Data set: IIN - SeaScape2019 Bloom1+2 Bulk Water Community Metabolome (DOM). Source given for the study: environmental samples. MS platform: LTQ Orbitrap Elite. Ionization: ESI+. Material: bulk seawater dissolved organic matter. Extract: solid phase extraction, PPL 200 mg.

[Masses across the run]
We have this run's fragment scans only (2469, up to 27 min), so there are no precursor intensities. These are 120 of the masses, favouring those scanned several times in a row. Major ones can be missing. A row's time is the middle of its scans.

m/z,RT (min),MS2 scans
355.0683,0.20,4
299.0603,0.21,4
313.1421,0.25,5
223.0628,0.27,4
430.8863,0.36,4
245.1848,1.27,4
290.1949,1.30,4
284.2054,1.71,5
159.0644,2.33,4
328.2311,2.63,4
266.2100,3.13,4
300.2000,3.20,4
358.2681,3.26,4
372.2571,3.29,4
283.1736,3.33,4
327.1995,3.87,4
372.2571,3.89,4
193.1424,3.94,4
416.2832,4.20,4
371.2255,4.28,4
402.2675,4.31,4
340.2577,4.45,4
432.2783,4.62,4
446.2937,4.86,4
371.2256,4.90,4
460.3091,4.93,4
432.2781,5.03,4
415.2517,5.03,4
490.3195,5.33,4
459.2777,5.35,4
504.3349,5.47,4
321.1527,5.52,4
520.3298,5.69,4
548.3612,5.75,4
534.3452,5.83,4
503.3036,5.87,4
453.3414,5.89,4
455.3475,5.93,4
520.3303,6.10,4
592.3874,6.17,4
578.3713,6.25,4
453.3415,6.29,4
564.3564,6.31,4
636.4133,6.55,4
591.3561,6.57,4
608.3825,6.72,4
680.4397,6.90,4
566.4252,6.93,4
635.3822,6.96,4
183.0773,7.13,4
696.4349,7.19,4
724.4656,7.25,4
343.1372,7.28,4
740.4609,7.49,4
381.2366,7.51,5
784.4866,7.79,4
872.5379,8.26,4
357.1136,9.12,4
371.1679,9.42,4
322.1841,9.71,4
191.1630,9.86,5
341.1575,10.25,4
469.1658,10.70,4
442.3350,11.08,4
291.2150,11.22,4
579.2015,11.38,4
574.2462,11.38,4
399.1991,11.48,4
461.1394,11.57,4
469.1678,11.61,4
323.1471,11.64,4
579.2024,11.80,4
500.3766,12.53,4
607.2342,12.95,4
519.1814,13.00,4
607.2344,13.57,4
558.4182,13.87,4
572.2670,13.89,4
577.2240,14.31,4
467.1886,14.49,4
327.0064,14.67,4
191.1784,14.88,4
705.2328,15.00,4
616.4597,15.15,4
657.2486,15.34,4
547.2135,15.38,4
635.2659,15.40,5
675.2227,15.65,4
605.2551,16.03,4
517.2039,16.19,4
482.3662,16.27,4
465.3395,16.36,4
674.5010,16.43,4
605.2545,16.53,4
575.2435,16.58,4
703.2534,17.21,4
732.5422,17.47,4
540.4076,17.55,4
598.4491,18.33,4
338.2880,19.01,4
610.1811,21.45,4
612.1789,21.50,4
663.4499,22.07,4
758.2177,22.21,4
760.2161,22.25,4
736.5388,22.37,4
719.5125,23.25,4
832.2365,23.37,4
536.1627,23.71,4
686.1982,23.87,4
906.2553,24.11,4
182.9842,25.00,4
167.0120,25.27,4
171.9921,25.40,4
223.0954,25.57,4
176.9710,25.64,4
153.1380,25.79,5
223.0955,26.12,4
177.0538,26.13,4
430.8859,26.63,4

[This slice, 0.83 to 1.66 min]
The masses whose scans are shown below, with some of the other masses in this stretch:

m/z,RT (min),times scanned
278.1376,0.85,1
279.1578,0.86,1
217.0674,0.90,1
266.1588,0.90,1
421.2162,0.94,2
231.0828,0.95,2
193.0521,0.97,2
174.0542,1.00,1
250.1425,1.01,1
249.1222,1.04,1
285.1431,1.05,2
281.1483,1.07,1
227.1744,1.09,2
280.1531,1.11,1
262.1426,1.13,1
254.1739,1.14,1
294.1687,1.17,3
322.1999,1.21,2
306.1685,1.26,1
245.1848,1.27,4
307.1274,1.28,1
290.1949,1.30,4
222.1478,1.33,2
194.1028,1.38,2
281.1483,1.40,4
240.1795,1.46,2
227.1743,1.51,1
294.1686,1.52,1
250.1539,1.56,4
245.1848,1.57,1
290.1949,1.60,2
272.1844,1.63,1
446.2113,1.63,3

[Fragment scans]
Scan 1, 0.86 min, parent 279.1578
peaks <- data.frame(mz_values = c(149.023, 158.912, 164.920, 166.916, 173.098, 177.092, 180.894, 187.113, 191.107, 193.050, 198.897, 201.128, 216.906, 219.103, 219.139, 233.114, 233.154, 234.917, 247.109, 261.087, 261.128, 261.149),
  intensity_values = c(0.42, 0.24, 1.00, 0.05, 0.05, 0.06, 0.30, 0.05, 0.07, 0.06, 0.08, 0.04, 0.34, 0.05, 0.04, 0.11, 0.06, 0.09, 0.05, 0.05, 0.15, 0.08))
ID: C16H23O4+; most likely C16H22O4 as [M+H]+. No structure assigned.

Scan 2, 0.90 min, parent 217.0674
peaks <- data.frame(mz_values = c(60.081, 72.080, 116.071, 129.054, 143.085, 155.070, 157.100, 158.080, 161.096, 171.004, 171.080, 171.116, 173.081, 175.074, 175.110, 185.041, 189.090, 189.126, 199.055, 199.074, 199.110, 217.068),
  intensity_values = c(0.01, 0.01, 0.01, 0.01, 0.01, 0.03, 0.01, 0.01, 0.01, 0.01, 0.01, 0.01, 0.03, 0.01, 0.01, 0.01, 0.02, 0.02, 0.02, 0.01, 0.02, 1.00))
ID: Tentative composition C7H14NaO6+. The call may need more than this one scan.

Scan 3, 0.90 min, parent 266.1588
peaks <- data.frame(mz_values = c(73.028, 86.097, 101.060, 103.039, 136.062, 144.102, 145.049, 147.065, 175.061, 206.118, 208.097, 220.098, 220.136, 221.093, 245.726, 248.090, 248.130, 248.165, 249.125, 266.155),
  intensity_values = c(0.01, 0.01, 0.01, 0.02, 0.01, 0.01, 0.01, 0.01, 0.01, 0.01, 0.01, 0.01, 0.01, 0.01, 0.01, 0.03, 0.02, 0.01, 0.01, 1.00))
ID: Precursor loses C6H12O6 to 86.097. Small ions: 147.065 C6H11O4+, 144.102 C7H14NO2+, 103.039 C4H7O3+, 101.060 C5H9O2+, 86.097 C5H12N+, 73.028 C3H5O2+. Often a marker: 86.097 (leucine or isoleucine immonium); isomers are possible.

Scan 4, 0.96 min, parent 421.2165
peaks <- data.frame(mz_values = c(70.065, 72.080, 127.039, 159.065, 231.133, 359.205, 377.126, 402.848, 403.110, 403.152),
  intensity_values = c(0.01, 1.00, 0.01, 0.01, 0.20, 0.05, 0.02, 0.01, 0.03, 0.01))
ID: Ranked ion formulas (unconfirmed): C18H33N2O9+ 0.38. Small ions: 72.080 C4H10N+.

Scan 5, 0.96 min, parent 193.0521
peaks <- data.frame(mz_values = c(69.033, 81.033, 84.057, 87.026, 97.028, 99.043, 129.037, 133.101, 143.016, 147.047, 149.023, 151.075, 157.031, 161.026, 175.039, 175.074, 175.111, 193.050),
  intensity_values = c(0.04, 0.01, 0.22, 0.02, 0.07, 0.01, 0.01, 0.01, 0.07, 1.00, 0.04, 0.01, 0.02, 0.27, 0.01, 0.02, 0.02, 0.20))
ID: C7H13O4S+; most likely C7H12O4S as [M+H]+. No structure assigned.
Peak assignments:
193.050 precursor
161.026 C6H9O3S+ (CH4O lost)
147.047 C6H11O2S+ (CH2O2 lost)
143.016 C6H7O2S+
97.028 C5H5O2+

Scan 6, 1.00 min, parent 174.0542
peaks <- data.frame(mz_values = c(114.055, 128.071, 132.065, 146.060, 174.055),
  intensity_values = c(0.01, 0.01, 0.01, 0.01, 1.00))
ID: C10H8NO2+; most likely C10H7NO2 as [M+H]+. No structure assigned.

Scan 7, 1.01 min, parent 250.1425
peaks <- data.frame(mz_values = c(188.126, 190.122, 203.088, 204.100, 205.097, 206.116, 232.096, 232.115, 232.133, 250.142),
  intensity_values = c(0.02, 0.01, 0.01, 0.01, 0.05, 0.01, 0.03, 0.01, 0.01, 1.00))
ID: Composition C14H20NO3+; not identified further. A better scan would help confirm this.

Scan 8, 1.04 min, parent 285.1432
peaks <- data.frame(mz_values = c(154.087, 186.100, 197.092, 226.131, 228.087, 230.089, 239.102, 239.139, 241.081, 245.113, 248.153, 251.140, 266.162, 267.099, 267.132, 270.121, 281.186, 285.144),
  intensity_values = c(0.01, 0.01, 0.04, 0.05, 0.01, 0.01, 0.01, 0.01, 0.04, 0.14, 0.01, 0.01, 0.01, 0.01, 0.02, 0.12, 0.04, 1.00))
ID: C13H21N2O5+; most likely C13H20N2O5 as [M+H]+. No structure assigned. Likely class: Carboxylic acids and derivatives.
Chance of each structure for C13H20N2O5 [M+H]+:
Palythene, CC=CNC1=C(OC)C(=NCC(=O)O)CC(O)(CO)C1 0.49
none of these 0.51
Peak assignments:
285.144 precursor
270.121 C12H18N2O5+•
267.132 C13H19N2O4+ (H2O lost)
245.113 C10H17N2O5+ (C3H4 lost)
241.081 C10H13N2O5+ (C3H8 lost)
239.139 C12H19N2O3+ (CH2O2 lost)
239.102 C11H15N2O4+ (C2H6O lost)
230.089 C9H14N2O5+•
226.131 C11H18N2O3+•
197.092 C9H13N2O3+ (C4H8O2 lost)
154.087 C8H12NO2+

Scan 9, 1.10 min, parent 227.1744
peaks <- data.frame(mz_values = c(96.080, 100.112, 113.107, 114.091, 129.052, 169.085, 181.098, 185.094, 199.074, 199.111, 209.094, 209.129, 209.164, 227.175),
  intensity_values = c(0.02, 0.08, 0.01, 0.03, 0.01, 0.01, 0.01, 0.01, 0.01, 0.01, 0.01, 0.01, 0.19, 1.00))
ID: Composition C12H23N2O2+; not identified further.
Peak assignments:
227.175 precursor
209.164 C12H21N2O+ (H2O lost)
114.091 C6H12NO+
100.112 C6H14N+
96.080 C6H10N+

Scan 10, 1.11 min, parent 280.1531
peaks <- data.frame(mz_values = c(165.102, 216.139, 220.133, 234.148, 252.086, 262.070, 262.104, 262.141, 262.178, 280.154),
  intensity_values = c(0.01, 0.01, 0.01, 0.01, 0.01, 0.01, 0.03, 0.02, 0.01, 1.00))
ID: Tentative composition C15H22NO4+.

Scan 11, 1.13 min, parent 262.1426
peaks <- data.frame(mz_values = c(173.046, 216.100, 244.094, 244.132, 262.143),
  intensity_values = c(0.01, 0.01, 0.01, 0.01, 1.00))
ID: Composition C15H20NO3+; not identified further.

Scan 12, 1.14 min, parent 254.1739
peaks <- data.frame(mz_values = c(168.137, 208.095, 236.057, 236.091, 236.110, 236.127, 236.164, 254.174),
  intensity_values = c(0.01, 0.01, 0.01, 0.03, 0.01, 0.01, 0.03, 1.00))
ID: Tentative composition C14H24NO3+. The call may need more than this one scan.

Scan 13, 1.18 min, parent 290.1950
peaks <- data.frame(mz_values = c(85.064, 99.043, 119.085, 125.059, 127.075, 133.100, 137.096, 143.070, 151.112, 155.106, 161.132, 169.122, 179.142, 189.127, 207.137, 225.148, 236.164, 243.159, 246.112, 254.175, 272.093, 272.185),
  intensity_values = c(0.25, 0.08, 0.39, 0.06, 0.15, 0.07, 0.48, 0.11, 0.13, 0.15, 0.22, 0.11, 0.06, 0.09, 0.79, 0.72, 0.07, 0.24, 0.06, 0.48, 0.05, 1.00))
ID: Composition C14H28NO5+; not identified further.
Peak assignments:
272.185 C14H26NO4+ (H2O lost)
254.175 C14H24NO3+ (2 H2O lost)
243.159 C13H23O4+ (CH5NO lost)
236.164 C14H22NO2+ (3 H2O lost)
225.148 C13H21O3+
207.137 C13H19O2+
189.127 C13H17O+
179.142 C12H19O+
169.122 C10H17O2+
161.132 C12H17+
155.106 C9H15O2+
151.112 C10H15O+
143.070 C7H11O3+
137.096 C9H13O+
133.100 C10H13+
127.075 C7H11O2+
125.059 C7H9O2+
119.085 C9H11+
99.043 C5H7O2+
85.064 C5H9O+

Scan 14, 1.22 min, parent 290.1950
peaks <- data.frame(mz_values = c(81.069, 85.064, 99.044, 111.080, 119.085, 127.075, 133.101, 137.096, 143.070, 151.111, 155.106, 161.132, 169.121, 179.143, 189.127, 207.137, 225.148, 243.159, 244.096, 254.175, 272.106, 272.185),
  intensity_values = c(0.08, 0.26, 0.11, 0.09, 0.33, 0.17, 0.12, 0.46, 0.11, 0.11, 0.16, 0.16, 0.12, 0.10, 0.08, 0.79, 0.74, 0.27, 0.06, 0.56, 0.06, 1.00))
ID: Composition C14H28NO5+; not identified further.
Peak assignments:
272.185 C14H26NO4+ (H2O lost)
254.175 C14H24NO3+ (2 H2O lost)
243.159 C13H23O4+ (CH5NO lost)
225.148 C13H21O3+
207.137 C13H19O2+
189.127 C13H17O+
179.143 C12H19O+
169.121 C10H17O2+
161.132 C12H17+
155.106 C9H15O2+
151.111 C10H15O+
143.070 C7H11O3+
137.096 C9H13O+
133.101 C10H13+
127.075 C7H11O2+
119.085 C9H11+
111.080 C7H11O+
99.044 C5H7O2+
85.064 C5H9O+
81.069 C6H9+

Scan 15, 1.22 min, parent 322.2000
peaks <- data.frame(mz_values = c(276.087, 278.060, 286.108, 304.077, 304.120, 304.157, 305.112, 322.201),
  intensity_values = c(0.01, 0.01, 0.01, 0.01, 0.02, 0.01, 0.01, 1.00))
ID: Tentative composition C18H28NO4+. A better scan would help confirm this.

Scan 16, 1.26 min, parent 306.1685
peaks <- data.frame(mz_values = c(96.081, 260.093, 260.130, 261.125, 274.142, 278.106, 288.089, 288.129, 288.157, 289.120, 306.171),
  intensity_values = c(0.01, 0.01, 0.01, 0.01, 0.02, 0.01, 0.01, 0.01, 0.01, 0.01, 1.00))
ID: Precursor loses CH4O to 274.142. Small ions: 96.081 C6H10N+.

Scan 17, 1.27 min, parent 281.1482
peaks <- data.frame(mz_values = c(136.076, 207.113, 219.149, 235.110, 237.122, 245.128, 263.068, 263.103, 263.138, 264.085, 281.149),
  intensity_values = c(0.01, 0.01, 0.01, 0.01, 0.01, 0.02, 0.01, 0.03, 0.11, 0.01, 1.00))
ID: Tentative composition C14H21N2O4+. This ion alone may not settle the call.
Peak assignments:
281.149 precursor
263.138 C14H19N2O3+ (H2O lost)
245.128 C14H17N2O2+ (2 H2O lost)
237.122 C12H17N2O3+ (C2H4O lost)
219.149 C13H19N2O+ (CH2O3 lost)
207.113 C11H15N2O2+ (C3H6O2 lost)
136.076 C8H10NO+

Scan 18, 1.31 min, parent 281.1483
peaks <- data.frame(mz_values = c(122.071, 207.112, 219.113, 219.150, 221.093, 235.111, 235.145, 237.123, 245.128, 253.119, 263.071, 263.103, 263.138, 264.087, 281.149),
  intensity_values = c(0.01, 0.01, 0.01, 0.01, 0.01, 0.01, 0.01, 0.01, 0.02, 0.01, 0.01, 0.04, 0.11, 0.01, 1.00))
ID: Tentative composition C14H21N2O4+. This ion alone may not settle the call.
Peak assignments:
281.149 precursor
263.138 C14H19N2O3+ (H2O lost)
245.128 C14H17N2O2+ (2 H2O lost)
237.123 C12H17N2O3+ (C2H4O lost)
207.112 C11H15N2O2+ (C3H6O2 lost)

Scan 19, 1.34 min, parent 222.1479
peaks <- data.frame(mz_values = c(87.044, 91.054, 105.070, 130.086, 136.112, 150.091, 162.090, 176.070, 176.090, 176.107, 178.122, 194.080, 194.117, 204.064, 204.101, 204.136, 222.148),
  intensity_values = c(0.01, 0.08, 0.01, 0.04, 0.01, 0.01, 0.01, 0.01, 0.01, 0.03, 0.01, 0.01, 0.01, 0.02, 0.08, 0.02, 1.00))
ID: Composition C13H20NO2+; not identified further.
Peak assignments:
222.148 precursor
194.117 C11H16NO2+ (C2H4 lost)
178.122 C11H16NO+ (C2H4O lost)
176.107 C11H14NO+ (C2H6O lost)
162.090 C10H12NO+ (C3H8O lost)
150.091 C9H12NO+ (C4H8O lost)
136.112 C9H14N+ (C4H6O2 lost)
130.086 C6H12NO2+ (C7H8 lost)
105.070 C8H9+
91.054 C7H7+
87.044 C4H7O2+

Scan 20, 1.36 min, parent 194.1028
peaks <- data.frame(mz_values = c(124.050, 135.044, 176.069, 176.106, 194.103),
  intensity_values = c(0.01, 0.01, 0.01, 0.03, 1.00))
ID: Tentative composition C8H12N5O+. The call may need more than this one scan.

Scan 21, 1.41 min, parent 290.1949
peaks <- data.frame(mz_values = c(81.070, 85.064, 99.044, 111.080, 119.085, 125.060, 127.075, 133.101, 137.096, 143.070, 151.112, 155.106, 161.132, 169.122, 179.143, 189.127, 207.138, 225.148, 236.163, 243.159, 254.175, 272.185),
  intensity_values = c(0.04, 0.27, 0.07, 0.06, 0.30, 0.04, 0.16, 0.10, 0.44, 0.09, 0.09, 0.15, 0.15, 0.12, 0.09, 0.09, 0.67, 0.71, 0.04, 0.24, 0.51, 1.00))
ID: Composition C14H28NO5+; not identified further.
Peak assignments:
272.185 C14H26NO4+ (H2O lost)
254.175 C14H24NO3+ (2 H2O lost)
243.159 C13H23O4+ (CH5NO lost)
236.163 C14H22NO2+ (3 H2O lost)
225.148 C13H21O3+
207.138 C13H19O2+
189.127 C13H17O+
179.143 C12H19O+
169.122 C10H17O2+
161.132 C12H17+
155.106 C9H15O2+
151.112 C10H15O+
143.070 C7H11O3+
137.096 C9H13O+
133.101 C10H13+
127.075 C7H11O2+
119.085 C9H11+
111.080 C7H11O+
99.044 C5H7O2+
85.064 C5H9O+
81.070 C6H9+

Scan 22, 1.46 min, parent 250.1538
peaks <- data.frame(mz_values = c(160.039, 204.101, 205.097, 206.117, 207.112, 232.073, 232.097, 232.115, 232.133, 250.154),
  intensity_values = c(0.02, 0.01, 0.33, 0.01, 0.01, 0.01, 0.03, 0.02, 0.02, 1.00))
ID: Tentative composition C13H20N3O2+.
Peak assignments:
250.154 precursor
205.097 C11H13N2O2+ (C2H7N lost)

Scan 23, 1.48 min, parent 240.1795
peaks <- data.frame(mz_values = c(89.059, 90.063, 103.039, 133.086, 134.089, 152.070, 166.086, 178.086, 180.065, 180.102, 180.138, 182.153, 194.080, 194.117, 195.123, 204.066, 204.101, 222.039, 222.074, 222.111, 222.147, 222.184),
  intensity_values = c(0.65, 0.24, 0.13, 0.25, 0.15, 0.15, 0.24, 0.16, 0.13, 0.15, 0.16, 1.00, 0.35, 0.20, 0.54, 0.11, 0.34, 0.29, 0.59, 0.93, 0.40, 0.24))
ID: Tentative composition C10H26NO5+. A better scan would help confirm this.

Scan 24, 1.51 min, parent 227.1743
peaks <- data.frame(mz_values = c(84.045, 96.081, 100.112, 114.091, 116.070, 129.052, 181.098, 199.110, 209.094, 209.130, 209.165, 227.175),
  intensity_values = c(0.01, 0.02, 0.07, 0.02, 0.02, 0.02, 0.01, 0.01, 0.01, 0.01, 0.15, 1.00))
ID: Composition C12H23N2O2+; not identified further.
Peak assignments:
227.175 precursor
209.165 C12H21N2O+ (H2O lost)
116.070 C5H10NO2+
114.091 C6H12NO+
100.112 C6H14N+
96.081 C6H10N+
84.045 C4H6NO+

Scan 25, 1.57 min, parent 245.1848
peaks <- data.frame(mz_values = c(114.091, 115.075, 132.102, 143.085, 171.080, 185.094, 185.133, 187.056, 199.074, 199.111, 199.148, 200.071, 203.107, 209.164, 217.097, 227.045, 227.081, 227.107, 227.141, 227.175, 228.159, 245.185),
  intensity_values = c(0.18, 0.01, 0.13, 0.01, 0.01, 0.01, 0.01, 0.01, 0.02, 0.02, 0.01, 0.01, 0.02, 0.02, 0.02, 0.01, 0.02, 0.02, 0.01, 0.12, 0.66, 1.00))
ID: [M+H]+ of C12H24N2O3, probably N-(6-aminohexanoyl)-6-aminohexanoic acid, NCCCCCC(=O)NCCCCCC(=O)O. Likely class: Fatty Acyls.
Chance of each structure for C12H24N2O3 [M+H]+:
N-(6-aminohexanoyl)-6-aminohexanoic acid, NCCCCCC(=O)NCCCCCC(=O)O 0.72
none of these 0.28
Peak assignments:
245.185 precursor
228.159 C12H22NO3+ (NH3 lost)
227.175 C12H23N2O2+ (H2O lost)
132.102 C6H14NO2+ (piece *NCCCCCC(=O)O)
114.091 C6H12NO+ (piece *C(=O)CCCCCN)

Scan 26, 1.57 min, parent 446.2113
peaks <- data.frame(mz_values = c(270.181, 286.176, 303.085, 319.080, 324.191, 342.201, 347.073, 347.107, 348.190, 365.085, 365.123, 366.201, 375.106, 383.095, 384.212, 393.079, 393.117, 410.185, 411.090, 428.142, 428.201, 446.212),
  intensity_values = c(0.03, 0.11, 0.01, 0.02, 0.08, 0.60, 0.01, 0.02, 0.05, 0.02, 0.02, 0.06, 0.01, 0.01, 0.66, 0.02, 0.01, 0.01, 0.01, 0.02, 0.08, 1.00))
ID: Ranked ion formulas (unconfirmed): C19H32N3O9+ 0.83. If right, neutral C19H31N3O9, [M+H]+. If C19H32N3O9+: fragments: 428.201 C19H30N3O8+, 384.212 C18H30N3O6+, 366.201 C18H28N3O5+, 348.190 C18H26N3O4+, 342.201 C16H28N3O5+, 324.191 C16H26N3O4+, 286.176 C13H24N3O4+, 270.181 C13H24N3O3+. Precursor loses H2O to 428.201.

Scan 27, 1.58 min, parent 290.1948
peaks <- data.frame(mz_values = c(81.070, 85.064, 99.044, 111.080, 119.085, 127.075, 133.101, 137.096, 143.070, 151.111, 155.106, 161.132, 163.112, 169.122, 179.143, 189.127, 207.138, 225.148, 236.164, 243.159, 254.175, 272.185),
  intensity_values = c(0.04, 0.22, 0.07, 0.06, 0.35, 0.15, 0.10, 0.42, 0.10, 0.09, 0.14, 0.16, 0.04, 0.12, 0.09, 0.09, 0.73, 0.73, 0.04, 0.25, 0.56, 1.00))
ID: Composition C14H28NO5+; not identified further.
Peak assignments:
272.185 C14H26NO4+ (H2O lost)
254.175 C14H24NO3+ (2 H2O lost)
243.159 C13H23O4+ (CH5NO lost)
236.164 C14H22NO2+ (3 H2O lost)
225.148 C13H21O3+
207.138 C13H19O2+
189.127 C13H17O+
179.143 C12H19O+
169.122 C10H17O2+
163.112 C11H15O+
161.132 C12H17+
155.106 C9H15O2+
151.111 C10H15O+
143.070 C7H11O3+
137.096 C9H13O+
133.101 C10H13+
127.075 C7H11O2+
119.085 C9H11+
111.080 C7H11O+
99.044 C5H7O2+
85.064 C5H9O+
81.070 C6H9+

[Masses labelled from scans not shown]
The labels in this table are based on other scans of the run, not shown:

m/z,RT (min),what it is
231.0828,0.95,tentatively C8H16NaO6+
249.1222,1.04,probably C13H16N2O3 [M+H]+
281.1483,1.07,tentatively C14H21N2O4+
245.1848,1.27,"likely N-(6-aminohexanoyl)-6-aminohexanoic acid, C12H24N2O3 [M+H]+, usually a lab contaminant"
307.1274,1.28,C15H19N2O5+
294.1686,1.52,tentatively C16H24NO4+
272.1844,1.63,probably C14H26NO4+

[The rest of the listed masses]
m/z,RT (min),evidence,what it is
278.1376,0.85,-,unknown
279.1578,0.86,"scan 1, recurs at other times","probably C16H22O4 [M+H]+ (perhaps background, or a peak's tail)"
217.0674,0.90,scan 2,tentatively C7H14NaO6+
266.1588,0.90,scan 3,unknown
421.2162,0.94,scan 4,unknown
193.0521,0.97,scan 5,probably C7H12O4S [M+H]+
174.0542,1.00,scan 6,probably C10H7NO2 [M+H]+
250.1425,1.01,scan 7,probably C14H20NO3+
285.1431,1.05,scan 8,probably C13H20N2O5 [M+H]+
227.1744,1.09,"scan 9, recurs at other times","C12H23N2O2+ (perhaps background, or a peak's tail)"
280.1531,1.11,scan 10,tentatively C15H22NO4+
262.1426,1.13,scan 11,probably C15H20NO3+
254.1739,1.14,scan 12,tentatively C14H24NO3+
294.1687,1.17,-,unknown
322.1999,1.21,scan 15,tentatively C18H28NO4+
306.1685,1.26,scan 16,unknown
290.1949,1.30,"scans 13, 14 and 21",C14H28NO5+
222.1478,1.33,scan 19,C13H20NO2+
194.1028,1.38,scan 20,tentatively C8H12N5O+
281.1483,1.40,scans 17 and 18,tentatively C14H21N2O4+
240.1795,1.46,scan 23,"tentatively C10H26NO5+, in a PEG-type series, so probably a contaminant"
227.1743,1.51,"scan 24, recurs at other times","C12H23N2O2+ (perhaps background, or a peak's tail)"
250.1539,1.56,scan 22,tentatively C13H20N3O2+
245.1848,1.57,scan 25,"likely N-(6-aminohexanoyl)-6-aminohexanoic acid, C12H24N2O3 [M+H]+, usually a lab contaminant"
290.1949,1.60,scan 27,C14H28NO5+
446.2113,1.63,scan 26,unknown